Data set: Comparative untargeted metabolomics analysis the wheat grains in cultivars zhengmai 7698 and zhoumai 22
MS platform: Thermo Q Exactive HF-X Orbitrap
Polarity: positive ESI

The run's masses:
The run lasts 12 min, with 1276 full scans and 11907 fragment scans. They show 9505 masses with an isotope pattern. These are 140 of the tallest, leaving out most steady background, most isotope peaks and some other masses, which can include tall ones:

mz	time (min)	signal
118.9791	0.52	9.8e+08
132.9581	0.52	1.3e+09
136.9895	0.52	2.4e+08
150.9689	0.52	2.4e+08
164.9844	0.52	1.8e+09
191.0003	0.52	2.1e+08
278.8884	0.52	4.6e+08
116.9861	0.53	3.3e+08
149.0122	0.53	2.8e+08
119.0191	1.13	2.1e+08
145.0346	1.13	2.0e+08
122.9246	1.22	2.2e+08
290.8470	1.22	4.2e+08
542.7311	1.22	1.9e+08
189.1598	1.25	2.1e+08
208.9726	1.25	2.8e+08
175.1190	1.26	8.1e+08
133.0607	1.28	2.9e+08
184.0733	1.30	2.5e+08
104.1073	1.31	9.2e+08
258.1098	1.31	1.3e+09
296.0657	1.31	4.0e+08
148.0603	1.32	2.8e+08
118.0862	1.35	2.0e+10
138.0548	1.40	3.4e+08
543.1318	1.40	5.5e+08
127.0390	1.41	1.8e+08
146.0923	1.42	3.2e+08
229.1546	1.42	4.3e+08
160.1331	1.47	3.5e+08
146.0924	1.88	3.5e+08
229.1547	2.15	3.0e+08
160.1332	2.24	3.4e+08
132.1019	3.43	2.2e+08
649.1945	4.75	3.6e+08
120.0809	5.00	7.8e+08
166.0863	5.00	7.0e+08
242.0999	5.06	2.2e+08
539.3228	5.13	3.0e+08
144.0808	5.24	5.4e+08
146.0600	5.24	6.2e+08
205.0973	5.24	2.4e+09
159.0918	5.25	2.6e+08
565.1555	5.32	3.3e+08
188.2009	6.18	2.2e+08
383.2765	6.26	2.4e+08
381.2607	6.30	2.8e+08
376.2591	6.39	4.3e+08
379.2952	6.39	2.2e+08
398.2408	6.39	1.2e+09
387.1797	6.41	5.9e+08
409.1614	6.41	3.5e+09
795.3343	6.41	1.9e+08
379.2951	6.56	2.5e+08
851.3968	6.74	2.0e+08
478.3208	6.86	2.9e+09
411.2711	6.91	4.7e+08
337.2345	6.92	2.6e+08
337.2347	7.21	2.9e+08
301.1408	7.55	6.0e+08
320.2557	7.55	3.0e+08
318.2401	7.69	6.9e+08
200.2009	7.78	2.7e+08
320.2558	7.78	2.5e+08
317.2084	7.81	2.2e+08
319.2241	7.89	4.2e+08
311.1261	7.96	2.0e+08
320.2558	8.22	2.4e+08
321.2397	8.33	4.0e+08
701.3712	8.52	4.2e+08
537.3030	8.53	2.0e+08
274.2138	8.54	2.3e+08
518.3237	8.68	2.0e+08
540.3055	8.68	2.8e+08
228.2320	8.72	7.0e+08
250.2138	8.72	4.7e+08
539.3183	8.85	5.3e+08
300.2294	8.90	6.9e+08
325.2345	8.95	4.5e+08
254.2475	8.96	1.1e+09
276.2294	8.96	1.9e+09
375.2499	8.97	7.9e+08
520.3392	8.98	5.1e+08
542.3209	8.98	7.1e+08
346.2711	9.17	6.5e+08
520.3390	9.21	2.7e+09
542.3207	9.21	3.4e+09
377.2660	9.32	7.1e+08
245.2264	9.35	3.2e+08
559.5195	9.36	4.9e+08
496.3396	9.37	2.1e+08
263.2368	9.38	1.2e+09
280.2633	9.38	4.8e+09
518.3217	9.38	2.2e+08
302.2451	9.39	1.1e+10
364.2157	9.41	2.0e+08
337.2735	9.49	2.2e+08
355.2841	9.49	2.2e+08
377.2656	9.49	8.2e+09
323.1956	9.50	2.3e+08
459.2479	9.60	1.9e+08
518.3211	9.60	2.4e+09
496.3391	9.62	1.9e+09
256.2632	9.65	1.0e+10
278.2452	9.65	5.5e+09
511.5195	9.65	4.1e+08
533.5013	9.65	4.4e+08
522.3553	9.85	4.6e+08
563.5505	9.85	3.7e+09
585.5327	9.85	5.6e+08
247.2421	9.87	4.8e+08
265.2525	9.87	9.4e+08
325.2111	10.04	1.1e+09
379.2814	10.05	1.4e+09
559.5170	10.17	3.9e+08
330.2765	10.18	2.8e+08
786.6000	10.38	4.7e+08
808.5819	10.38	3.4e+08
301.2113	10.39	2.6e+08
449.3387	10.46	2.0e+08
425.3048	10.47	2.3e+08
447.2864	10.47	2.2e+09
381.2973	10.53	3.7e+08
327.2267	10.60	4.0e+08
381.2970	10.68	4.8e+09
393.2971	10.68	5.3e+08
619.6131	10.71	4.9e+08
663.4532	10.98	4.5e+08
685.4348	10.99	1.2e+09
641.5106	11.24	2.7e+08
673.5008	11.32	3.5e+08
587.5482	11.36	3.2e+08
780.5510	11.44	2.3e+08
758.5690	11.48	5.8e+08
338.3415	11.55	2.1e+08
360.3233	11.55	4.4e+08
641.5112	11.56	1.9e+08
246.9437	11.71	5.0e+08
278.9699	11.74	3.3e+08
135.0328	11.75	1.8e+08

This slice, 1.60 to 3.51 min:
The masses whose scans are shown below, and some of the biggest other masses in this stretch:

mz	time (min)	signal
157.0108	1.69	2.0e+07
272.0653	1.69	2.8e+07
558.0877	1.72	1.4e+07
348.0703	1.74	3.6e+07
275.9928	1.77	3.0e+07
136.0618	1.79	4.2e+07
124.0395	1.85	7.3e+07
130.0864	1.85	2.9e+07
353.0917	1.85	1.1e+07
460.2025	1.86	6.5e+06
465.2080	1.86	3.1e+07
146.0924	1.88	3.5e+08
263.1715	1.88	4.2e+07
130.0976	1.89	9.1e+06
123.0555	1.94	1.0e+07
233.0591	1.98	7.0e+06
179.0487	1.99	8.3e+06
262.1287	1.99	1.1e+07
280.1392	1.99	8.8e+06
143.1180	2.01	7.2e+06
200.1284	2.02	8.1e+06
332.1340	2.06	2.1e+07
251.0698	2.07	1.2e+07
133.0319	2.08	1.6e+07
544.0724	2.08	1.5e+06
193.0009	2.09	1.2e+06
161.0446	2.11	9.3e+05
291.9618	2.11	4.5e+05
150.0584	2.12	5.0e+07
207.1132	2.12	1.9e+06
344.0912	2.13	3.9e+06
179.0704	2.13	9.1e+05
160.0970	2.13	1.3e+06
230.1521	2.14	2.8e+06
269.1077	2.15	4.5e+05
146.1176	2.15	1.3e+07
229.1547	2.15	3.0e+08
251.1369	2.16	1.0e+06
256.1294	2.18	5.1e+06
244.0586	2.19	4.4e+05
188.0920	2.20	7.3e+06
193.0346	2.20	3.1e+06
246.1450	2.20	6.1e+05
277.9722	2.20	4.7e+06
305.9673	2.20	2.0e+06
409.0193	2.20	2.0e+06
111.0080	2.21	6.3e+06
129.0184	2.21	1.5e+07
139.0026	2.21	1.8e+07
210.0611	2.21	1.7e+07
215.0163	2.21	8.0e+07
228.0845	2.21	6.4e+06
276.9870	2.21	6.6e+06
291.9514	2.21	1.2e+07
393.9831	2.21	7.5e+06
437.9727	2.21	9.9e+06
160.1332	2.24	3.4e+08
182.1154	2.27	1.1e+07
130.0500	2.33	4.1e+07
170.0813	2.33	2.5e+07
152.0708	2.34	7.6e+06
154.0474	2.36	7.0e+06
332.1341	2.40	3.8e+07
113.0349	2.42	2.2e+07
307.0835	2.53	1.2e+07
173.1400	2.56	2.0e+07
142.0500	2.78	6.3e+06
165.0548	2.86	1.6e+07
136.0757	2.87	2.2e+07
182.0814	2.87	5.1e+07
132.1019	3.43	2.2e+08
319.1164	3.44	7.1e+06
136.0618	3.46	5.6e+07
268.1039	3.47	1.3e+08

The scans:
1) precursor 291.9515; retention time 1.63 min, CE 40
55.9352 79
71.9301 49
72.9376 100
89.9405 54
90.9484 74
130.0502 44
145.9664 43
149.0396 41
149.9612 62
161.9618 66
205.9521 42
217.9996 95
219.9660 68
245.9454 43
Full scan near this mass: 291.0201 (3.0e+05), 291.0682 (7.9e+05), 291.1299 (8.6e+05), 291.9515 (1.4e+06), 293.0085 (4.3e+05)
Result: Likely inorganic or metal-containing ion. Confidence 0.80.

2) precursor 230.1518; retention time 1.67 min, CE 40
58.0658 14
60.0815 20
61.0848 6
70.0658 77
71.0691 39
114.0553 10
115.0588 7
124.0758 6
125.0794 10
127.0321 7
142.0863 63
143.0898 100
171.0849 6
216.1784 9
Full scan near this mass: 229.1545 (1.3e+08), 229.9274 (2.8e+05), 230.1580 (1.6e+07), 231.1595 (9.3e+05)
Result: Low-mass fragments fit 114.0553 C5H8NO2+, 70.0658 C4H8N+, 60.0815 C3H10N+, 58.0658 C3H8N+. No formula scored well. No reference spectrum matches. The spectrum may be mixed.

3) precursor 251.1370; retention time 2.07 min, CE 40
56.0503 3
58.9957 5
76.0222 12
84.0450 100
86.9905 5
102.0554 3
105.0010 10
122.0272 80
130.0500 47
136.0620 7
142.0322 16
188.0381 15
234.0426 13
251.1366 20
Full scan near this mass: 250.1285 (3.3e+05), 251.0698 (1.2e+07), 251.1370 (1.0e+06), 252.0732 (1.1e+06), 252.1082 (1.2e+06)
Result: Composition C11H20N2NaO3+; not identified further. Another ion of the same compound would help confirm this. Confidence 0.97.
Annotated peaks:
  84.0450: C4H6NO+
  130.0500: C5H8NO3+
  251.1366: C11H20N2NaO3+ precursor

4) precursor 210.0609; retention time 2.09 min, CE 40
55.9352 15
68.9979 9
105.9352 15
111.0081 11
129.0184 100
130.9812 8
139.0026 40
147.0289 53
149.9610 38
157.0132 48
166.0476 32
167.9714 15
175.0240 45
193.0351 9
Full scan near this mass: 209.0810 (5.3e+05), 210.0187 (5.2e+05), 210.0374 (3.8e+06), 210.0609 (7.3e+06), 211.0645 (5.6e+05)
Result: Tentatively Citric acid, O=C(O)CC(O)(CC(=O)O)C(=O)O or a related isomer (C6H8O7, [M+NH4]+). Confidence 0.63.
Annotated peaks:
  68.9979: C3HO2+
  111.0081: C5H3O3+
  129.0184: C5H5O4+
  147.0289: C5H7O5+ (CH5NO2 lost)
  157.0132: C6H5O5+ (2 H2O + NH3 lost)
  175.0240: C6H7O6+ (H2O + NH3 lost)
  193.0351: C6H9O7+ (NH3 lost)
Structure candidates for C6H8O7 [M+NH4]+, most likely first:
  Citric acid, O=C(O)CC(O)(CC(=O)O)C(=O)O: 26%
  not listed: 74%

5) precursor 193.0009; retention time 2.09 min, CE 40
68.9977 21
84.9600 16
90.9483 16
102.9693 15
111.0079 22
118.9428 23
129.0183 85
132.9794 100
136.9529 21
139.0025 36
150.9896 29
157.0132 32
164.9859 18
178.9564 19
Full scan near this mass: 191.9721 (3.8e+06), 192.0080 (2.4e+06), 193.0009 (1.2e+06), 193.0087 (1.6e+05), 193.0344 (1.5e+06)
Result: Likely inorganic or metal-containing ion. A better scan would help confirm this. Confidence 0.78. The spectrum may be mixed.

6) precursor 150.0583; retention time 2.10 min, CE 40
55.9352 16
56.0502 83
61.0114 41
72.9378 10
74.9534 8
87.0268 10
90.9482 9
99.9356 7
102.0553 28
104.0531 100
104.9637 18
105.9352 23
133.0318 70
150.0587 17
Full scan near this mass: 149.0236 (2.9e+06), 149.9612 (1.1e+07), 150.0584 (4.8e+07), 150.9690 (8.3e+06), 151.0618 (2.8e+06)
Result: Tentative: Methionine (C5H11NO2S, [M+H]+), CSCCC(N)C(=O)O, or a close isomer. Compound class: Carboxylic acids and derivatives.
Annotated peaks:
  56.0502: C3H6N+ (C2H6O2S lost)
  61.0114: C2H5S+ (C3H7NO2 lost)
  87.0268: C4H7S+ (CH5NO2 lost)
  102.0553: C4H8NO2+ (CH4S lost)
  104.0531: C4H10NS+ (CH2O2 lost)
  133.0318: C5H9O2S+ (NH3 lost)
  150.0587: C5H12NO2S+ precursor

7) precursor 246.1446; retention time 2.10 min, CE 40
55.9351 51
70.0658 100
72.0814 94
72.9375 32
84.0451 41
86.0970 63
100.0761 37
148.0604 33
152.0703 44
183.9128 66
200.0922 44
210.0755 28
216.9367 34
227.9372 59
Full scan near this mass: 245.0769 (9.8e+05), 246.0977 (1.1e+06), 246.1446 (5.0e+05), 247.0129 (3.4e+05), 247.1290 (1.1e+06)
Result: Likely formula C10H19N3O4 ([M+H]+, ion C10H20N3O4+). Confidence 0.79. The spectrum may be mixed.
Annotated peaks:
  70.0658: C4H8N+
  72.0814: C4H10N+
  84.0451: C4H6NO+
  86.0970: C5H12N+
  100.0761: C5H10NO+
  148.0604: C5H10NO4+ (C5H10N2 lost)
  152.0703: C8H10NO2+
  200.0922: C9H14NO4+ (CH6N2 lost)

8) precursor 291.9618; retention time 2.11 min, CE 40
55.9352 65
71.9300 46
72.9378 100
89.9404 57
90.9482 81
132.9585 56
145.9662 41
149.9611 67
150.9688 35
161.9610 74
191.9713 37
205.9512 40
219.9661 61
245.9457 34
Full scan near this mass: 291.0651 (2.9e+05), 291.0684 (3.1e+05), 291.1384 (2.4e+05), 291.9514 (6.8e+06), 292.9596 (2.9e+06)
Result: Likely inorganic or metal-containing ion. Confidence 0.80. The spectrum may be mixed.

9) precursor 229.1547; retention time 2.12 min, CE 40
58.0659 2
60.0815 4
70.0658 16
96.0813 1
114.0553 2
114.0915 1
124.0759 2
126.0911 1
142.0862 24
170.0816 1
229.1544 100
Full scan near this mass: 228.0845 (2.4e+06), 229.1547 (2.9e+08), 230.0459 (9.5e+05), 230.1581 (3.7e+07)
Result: [M]+ of C11H21N2O3, probably Tmap, CC(C(=O)N1CCCC1C(=O)[O-])[N+](C)(C)C. Confidence 0.71. Class: Carboxylic acids and derivatives.
Annotated peaks:
  58.0659: C3H8N+
  60.0815: C3H10N+ protonated trimethylamine
  70.0658: C4H8N+ pyrrolinium (proline/pyrrolidine immonium)
  114.0553: C5H8NO2+
  114.0915: C6H12NO+
  124.0759: C7H10NO+
  142.0862: C7H12NO2+ (C4H9NO lost)
  170.0816: C8H12NO3+ (C3H9N lost)
  229.1544: C11H21N2O3+ precursor
Structure candidates for C11H20N2O3 [M]+, most likely first:
  Tmap, CC(C(=O)N1CCCC1C(=O)[O-])[N+](C)(C)C: 71%
  not listed: 29%

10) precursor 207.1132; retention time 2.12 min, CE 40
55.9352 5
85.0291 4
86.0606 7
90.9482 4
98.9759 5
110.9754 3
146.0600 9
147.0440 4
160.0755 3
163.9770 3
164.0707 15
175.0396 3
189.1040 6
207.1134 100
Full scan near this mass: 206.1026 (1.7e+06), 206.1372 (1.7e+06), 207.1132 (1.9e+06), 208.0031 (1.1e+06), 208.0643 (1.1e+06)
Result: Tentative composition C11H15N2O2+.

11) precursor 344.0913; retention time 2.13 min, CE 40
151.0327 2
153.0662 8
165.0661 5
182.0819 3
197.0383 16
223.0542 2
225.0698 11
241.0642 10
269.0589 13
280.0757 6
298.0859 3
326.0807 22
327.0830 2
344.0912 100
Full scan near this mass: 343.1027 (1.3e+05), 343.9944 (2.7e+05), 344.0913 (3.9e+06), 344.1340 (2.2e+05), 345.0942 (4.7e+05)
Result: Likely formula C13H17N3O6S ([M+H]+, ion C13H18N3O6S+). Confidence 0.71.
Annotated peaks:
  151.0327: C7H7N2S+
  153.0662: C7H9N2O2+
  165.0661: C8H9N2O2+
  182.0819: C9H12NO3+
  197.0383: C8H9N2O2S+
  223.0542: C10H11N2O2S+
  225.0698: C10H13N2O2S+
  241.0642: C10H13N2O3S+
  269.0589: C11H13N2O4S+ (C2H5NO2 lost)
  280.0757: C12H14N3O3S+ (CH2O2 + H2O lost)
  298.0859: C12H16N3O4S+ (CH2O2 lost)
  326.0807: C13H16N3O5S+ (H2O lost)
  344.0912: C13H18N3O6S+ precursor

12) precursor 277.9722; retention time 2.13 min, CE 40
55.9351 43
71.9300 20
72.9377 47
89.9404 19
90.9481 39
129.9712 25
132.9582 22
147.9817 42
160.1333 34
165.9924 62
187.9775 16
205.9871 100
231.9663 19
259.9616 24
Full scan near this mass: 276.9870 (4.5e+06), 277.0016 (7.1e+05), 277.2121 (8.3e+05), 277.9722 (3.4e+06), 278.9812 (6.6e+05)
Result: Likely inorganic or metal-containing ion. Confidence 0.80.

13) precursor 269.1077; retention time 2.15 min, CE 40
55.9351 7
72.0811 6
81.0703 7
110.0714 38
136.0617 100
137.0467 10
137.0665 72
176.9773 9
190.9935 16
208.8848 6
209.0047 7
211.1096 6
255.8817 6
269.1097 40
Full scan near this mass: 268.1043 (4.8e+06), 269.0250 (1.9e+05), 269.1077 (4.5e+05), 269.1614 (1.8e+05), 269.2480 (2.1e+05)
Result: Tentatively Adenosine, Nc1ncnc2c1ncn2C1OC(CO)C(O)C1O (C10H13N5O4, [M+H]+). The selected precursor is its M+1 isotope peak. Confidence 0.54. The spectrum may be mixed.

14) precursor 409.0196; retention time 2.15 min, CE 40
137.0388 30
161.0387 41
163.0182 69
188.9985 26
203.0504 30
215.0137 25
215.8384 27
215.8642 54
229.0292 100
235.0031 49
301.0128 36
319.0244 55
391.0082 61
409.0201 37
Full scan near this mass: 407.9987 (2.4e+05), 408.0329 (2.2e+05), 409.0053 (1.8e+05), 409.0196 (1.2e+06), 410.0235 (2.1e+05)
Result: Likely metal adduct ion. Confidence 0.76.

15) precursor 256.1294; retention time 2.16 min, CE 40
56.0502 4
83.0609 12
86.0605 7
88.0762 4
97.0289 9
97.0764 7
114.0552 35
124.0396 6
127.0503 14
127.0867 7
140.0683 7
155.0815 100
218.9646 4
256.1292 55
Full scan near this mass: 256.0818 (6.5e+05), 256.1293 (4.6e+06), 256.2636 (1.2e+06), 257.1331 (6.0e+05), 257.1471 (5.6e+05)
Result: Composition C11H18N3O4+; not identified further. Confidence 0.96. Class: Carboxylic acids and derivatives.
Annotated peaks:
  83.0609: C4H7N2+
  86.0605: C4H8NO+
  97.0289: C5H5O2+
  97.0764: C5H9N2+
  114.0552: C5H8NO2+
  124.0396: C6H6NO2+
  127.0503: C5H7N2O2+
  127.0867: C6H11N2O+
  155.0815: C7H11N2O2+
  256.1292: C11H18N3O4+ precursor

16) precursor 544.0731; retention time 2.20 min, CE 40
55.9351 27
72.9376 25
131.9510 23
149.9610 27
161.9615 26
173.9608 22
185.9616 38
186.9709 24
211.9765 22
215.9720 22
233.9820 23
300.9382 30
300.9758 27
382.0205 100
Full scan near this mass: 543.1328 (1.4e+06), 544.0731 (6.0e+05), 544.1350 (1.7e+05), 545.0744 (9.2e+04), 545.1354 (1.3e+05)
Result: Likely inorganic or metal-containing ion. Confidence 0.80.

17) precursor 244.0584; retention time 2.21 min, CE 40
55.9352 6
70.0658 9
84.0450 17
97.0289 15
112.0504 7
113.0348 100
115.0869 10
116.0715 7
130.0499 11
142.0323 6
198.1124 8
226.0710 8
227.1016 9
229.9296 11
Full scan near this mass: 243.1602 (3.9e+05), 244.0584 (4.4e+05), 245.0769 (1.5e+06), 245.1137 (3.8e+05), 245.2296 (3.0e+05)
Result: Low-mass fragments fit 130.0499 C5H8NO3+, 116.0715 C5H10NO2+, 115.0869 C5H11N2O+, 113.0348 C4H5N2O2+, 112.0504 C4H6N3O+, 97.0289 C5H5O2+, 84.0450 C4H6NO+, 70.0658 C4H8N+. No formula scored well. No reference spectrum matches. The spectrum may be mixed.

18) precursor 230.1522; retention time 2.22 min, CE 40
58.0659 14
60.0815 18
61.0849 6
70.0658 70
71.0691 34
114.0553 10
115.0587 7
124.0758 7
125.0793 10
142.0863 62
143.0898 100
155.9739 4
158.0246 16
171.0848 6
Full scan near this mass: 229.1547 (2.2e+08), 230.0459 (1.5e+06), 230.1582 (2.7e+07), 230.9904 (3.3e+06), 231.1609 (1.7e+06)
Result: Low-mass fragments fit 114.0553 C5H8NO2+, 70.0658 C4H8N+, 60.0815 C3H10N+, 58.0659 C3H8N+. No formula scored well. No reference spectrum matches. The spectrum may be mixed.

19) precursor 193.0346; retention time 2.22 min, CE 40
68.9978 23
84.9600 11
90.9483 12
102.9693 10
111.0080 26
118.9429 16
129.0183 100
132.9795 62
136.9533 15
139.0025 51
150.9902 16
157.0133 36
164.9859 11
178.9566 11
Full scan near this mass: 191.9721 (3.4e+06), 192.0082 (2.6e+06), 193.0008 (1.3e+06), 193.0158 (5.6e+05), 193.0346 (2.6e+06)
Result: Comes out with scan 4, and the two masses fit one molecule, C6H8O7, as [M+NH4]+ there and [M+H]+ here. So this ion is probably C6H9O7+.
Annotated peaks:
  68.9978: C3HO2+
  111.0080: C5H3O3+
  129.0183: C5H5O4+ (CH2O2 + H2O lost)
  157.0133: C6H5O5+ (2 H2O lost)
Structure candidates for C6H8O7 [M+H]+, most likely first:
  Citric acid, O=C(O)CC(O)(CC(=O)O)C(=O)O: 26%
  2-(dioxiran-3-ylmethyl)-2-hydroxybutanedioic acid, O=C(O)CC(O)(CC1OO1)C(=O)O: 4%
  not listed: 70%

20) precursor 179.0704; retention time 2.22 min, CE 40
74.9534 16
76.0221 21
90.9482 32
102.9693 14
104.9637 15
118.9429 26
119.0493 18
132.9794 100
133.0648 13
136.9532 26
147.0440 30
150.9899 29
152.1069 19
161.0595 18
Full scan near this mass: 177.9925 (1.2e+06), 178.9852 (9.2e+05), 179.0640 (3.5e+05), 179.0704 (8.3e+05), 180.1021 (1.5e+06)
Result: No formula scored well. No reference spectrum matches. The spectrum may be mixed.

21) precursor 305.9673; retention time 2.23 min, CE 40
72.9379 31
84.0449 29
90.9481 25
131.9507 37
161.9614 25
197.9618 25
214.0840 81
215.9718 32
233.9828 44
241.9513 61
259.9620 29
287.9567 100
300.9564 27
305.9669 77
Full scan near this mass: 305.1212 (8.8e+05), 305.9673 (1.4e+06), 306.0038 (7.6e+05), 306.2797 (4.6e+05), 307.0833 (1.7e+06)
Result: Likely inorganic or metal-containing ion. Confidence 0.80.

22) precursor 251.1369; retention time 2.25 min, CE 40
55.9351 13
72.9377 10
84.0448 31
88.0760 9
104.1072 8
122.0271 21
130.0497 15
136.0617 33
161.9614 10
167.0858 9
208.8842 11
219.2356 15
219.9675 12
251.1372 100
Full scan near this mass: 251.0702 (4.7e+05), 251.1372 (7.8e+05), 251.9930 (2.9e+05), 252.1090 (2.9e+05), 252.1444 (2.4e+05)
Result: Composition C11H20N2NaO3+; not identified further. Another ion of the same compound would help confirm this. The spectrum may be mixed.

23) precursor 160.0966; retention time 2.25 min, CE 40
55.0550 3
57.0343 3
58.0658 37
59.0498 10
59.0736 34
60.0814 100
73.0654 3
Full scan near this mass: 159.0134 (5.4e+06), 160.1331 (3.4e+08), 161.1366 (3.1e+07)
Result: Composition C7H14NO3+; not identified further. Confidence 1.00.
Annotated peaks:
  58.0658: C3H8N+
  59.0498: C3H7O+
  60.0814: C3H10N+
Structure candidates, most likely first:
  C[N+](C)(C)C(C=O)CC(=O)O as [M]+ (in silico): 6%
  C[N+](C)(C)C(CC=O)C(=O)O as [M]+ (in silico): 5%
  C[N+](C)(C)CCC(=O)C(=O)O as [M]+ (in silico): 4%
  3-Dehydrocarnitine, C[N+](C)(C)CC(=O)CC(=O)[O-] as [M+H]+: 3%
  not listed: 82%

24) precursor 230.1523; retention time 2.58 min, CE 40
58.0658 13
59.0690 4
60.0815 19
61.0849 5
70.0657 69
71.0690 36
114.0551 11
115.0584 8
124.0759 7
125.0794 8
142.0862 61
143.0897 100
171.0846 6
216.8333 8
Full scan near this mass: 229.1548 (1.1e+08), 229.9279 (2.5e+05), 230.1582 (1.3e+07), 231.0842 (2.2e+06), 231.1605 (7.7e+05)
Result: Low-mass fragments fit 124.0759 C7H10NO+, 70.0657 C4H8N+, 60.0815 C3H10N+, 58.0658 C3H8N+. No formula scored well. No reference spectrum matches. The spectrum may be mixed.

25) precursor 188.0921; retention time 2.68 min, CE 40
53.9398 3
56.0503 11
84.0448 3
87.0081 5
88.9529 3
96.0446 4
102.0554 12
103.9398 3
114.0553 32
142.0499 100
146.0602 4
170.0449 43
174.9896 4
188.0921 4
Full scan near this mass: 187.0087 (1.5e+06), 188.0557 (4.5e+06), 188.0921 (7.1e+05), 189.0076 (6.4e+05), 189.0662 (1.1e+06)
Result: Composition C8H14NO4+; not identified further. Confidence 1.00. Class: Carboxylic acids and derivatives.
Annotated peaks:
  56.0503: C3H6N+
  87.0081: C3H3O3+
  96.0446: C5H6NO+ (C3H8O3 lost)
  102.0554: C4H8NO2+ (C4H6O2 lost)
  114.0553: C5H8NO2+ (C3H6O2 lost)
  142.0499: C6H8NO3+ (C2H6O lost)
  188.0921: C8H14NO4+ precursor

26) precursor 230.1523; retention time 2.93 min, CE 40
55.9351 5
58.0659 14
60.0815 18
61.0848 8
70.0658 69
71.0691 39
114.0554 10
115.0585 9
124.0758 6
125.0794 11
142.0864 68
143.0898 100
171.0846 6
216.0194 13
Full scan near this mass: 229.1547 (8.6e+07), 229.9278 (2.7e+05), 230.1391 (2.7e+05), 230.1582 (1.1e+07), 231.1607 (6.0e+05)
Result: Low-mass fragments fit 114.0554 C5H8NO2+, 70.0658 C4H8N+, 60.0815 C3H10N+, 58.0659 C3H8N+. No formula scored well. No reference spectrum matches. The spectrum may be mixed.

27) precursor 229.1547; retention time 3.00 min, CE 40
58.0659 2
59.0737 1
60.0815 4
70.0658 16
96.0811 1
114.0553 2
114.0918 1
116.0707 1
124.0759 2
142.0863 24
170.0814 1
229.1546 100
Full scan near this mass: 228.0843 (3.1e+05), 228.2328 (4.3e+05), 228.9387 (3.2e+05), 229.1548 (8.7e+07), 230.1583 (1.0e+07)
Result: [M]+ of C11H21N2O3, probably Tmap, CC(C(=O)N1CCCC1C(=O)[O-])[N+](C)(C)C. Confidence 0.71. Class: Carboxylic acids and derivatives.
Annotated peaks:
  58.0659: C3H8N+
  60.0815: C3H10N+ protonated trimethylamine
  70.0658: C4H8N+ pyrrolinium (proline/pyrrolidine immonium)
  114.0553: C5H8NO2+
  114.0918: C6H12NO+
  124.0759: C7H10NO+
  142.0863: C7H12NO2+ (C4H9NO lost)
  170.0814: C8H12NO3+ (C3H9N lost)
  229.1546: C11H21N2O3+ precursor
Structure candidates for C11H20N2O3 [M]+, most likely first:
  Tmap, CC(C(=O)N1CCCC1C(=O)[O-])[N+](C)(C)C: 71%
  not listed: 29%

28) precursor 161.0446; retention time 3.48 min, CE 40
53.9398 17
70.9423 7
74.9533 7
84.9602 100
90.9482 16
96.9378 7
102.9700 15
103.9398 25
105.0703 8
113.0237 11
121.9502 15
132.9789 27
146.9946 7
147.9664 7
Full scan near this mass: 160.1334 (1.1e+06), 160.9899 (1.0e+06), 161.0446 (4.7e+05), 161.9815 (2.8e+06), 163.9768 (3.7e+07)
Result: Low-mass fragments fit 113.0237 C5H5O3+. No formula scored well. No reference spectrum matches. The spectrum may be mixed.

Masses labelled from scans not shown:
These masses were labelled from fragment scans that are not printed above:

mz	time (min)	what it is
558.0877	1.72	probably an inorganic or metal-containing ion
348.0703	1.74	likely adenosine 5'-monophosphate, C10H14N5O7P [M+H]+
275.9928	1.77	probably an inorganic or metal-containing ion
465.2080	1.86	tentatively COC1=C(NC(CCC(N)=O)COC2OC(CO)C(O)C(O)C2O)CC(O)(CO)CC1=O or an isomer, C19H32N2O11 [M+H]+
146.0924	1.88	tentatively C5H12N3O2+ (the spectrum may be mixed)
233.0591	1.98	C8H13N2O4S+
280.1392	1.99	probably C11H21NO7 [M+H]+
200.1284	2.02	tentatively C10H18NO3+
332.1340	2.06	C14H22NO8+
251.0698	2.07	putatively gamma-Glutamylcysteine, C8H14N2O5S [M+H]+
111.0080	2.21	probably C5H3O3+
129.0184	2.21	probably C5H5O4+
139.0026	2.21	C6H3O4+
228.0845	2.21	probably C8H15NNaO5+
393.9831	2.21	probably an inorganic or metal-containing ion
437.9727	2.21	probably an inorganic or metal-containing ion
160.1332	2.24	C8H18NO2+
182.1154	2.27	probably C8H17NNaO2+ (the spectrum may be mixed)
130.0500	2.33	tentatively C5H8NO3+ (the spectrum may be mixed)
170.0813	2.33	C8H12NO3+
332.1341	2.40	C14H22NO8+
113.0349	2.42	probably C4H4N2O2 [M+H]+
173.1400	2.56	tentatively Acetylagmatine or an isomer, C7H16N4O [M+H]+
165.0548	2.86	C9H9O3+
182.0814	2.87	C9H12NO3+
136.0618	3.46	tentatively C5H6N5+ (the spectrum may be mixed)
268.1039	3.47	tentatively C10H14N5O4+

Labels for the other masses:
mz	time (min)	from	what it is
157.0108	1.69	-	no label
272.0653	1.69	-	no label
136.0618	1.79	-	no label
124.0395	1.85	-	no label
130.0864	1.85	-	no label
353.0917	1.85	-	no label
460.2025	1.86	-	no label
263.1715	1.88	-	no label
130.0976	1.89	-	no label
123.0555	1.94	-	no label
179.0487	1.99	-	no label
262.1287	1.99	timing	probably [M+H-H2O]+ of the molecule that gives 280.1392 (C11H21NO7)
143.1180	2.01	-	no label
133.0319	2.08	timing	probably [M+H-NH3]+ of the molecule that gives 150.0584 (tentatively Methionine or an isomer)
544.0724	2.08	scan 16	probably an inorganic or metal-containing ion
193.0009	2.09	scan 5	probably an inorganic or metal-containing ion
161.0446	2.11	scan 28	no label
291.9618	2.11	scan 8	probably an inorganic or metal-containing ion
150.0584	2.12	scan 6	tentatively Methionine or an isomer, C5H11NO2S [M+H]+
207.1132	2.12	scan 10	tentatively C11H15N2O2+
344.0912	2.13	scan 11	probably C13H17N3O6S [M+H]+
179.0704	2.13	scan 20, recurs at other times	no label (perhaps background, or a peak's tail)
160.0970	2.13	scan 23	C7H14NO3+
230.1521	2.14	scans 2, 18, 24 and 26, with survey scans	probably an isotope peak of 229.1547
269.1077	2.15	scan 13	perhaps an isotope peak of C10H14N5O4+
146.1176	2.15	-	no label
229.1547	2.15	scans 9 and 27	likely Tmap, C11H21N2O3 [M]+
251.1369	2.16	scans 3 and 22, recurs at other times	probably C11H20N2NaO3+ (perhaps background, or a peak's tail)
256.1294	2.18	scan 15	C11H18N3O4+
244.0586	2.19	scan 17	no label
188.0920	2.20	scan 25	C8H14NO4+
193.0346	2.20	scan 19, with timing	probably [M+H]+ of the molecule that gives 210.0611 (tentatively Citric acid or an isomer)
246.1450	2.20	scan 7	probably C10H19N3O4 [M+H]+ (the spectrum may be mixed)
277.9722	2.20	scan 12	probably an inorganic or metal-containing ion
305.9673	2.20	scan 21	probably an inorganic or metal-containing ion
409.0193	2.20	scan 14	probably a metal adduct ion
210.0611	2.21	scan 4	tentatively Citric acid or an isomer, C6H8O7 [M+NH4]+
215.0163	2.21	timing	probably [M+Na]+ of the molecule that gives 210.0611 (tentatively Citric acid or an isomer)
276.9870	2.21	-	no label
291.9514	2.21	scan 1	probably an inorganic or metal-containing ion
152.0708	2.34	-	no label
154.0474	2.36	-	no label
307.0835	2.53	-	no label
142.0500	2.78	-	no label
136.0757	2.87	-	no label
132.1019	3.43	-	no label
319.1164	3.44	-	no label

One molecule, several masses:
- At 1.99 min, 2 masses probably come from one molecule, C11H21NO7: 280.1392 [M+H]+ and 262.1287 [M+H-H2O]+.
- At 2.12 min, 2 masses probably come from one molecule, tentatively Methionine or an isomer (C5H11NO2S): 150.0584 [M+H]+ and 133.0319 [M+H-NH3]+.
- At 2.21 min, 3 masses probably come from one molecule, tentatively Citric acid or an isomer (C6H8O7): 210.0611 [M+NH4]+, 193.0346 [M+H]+ and 215.0163 [M+Na]+.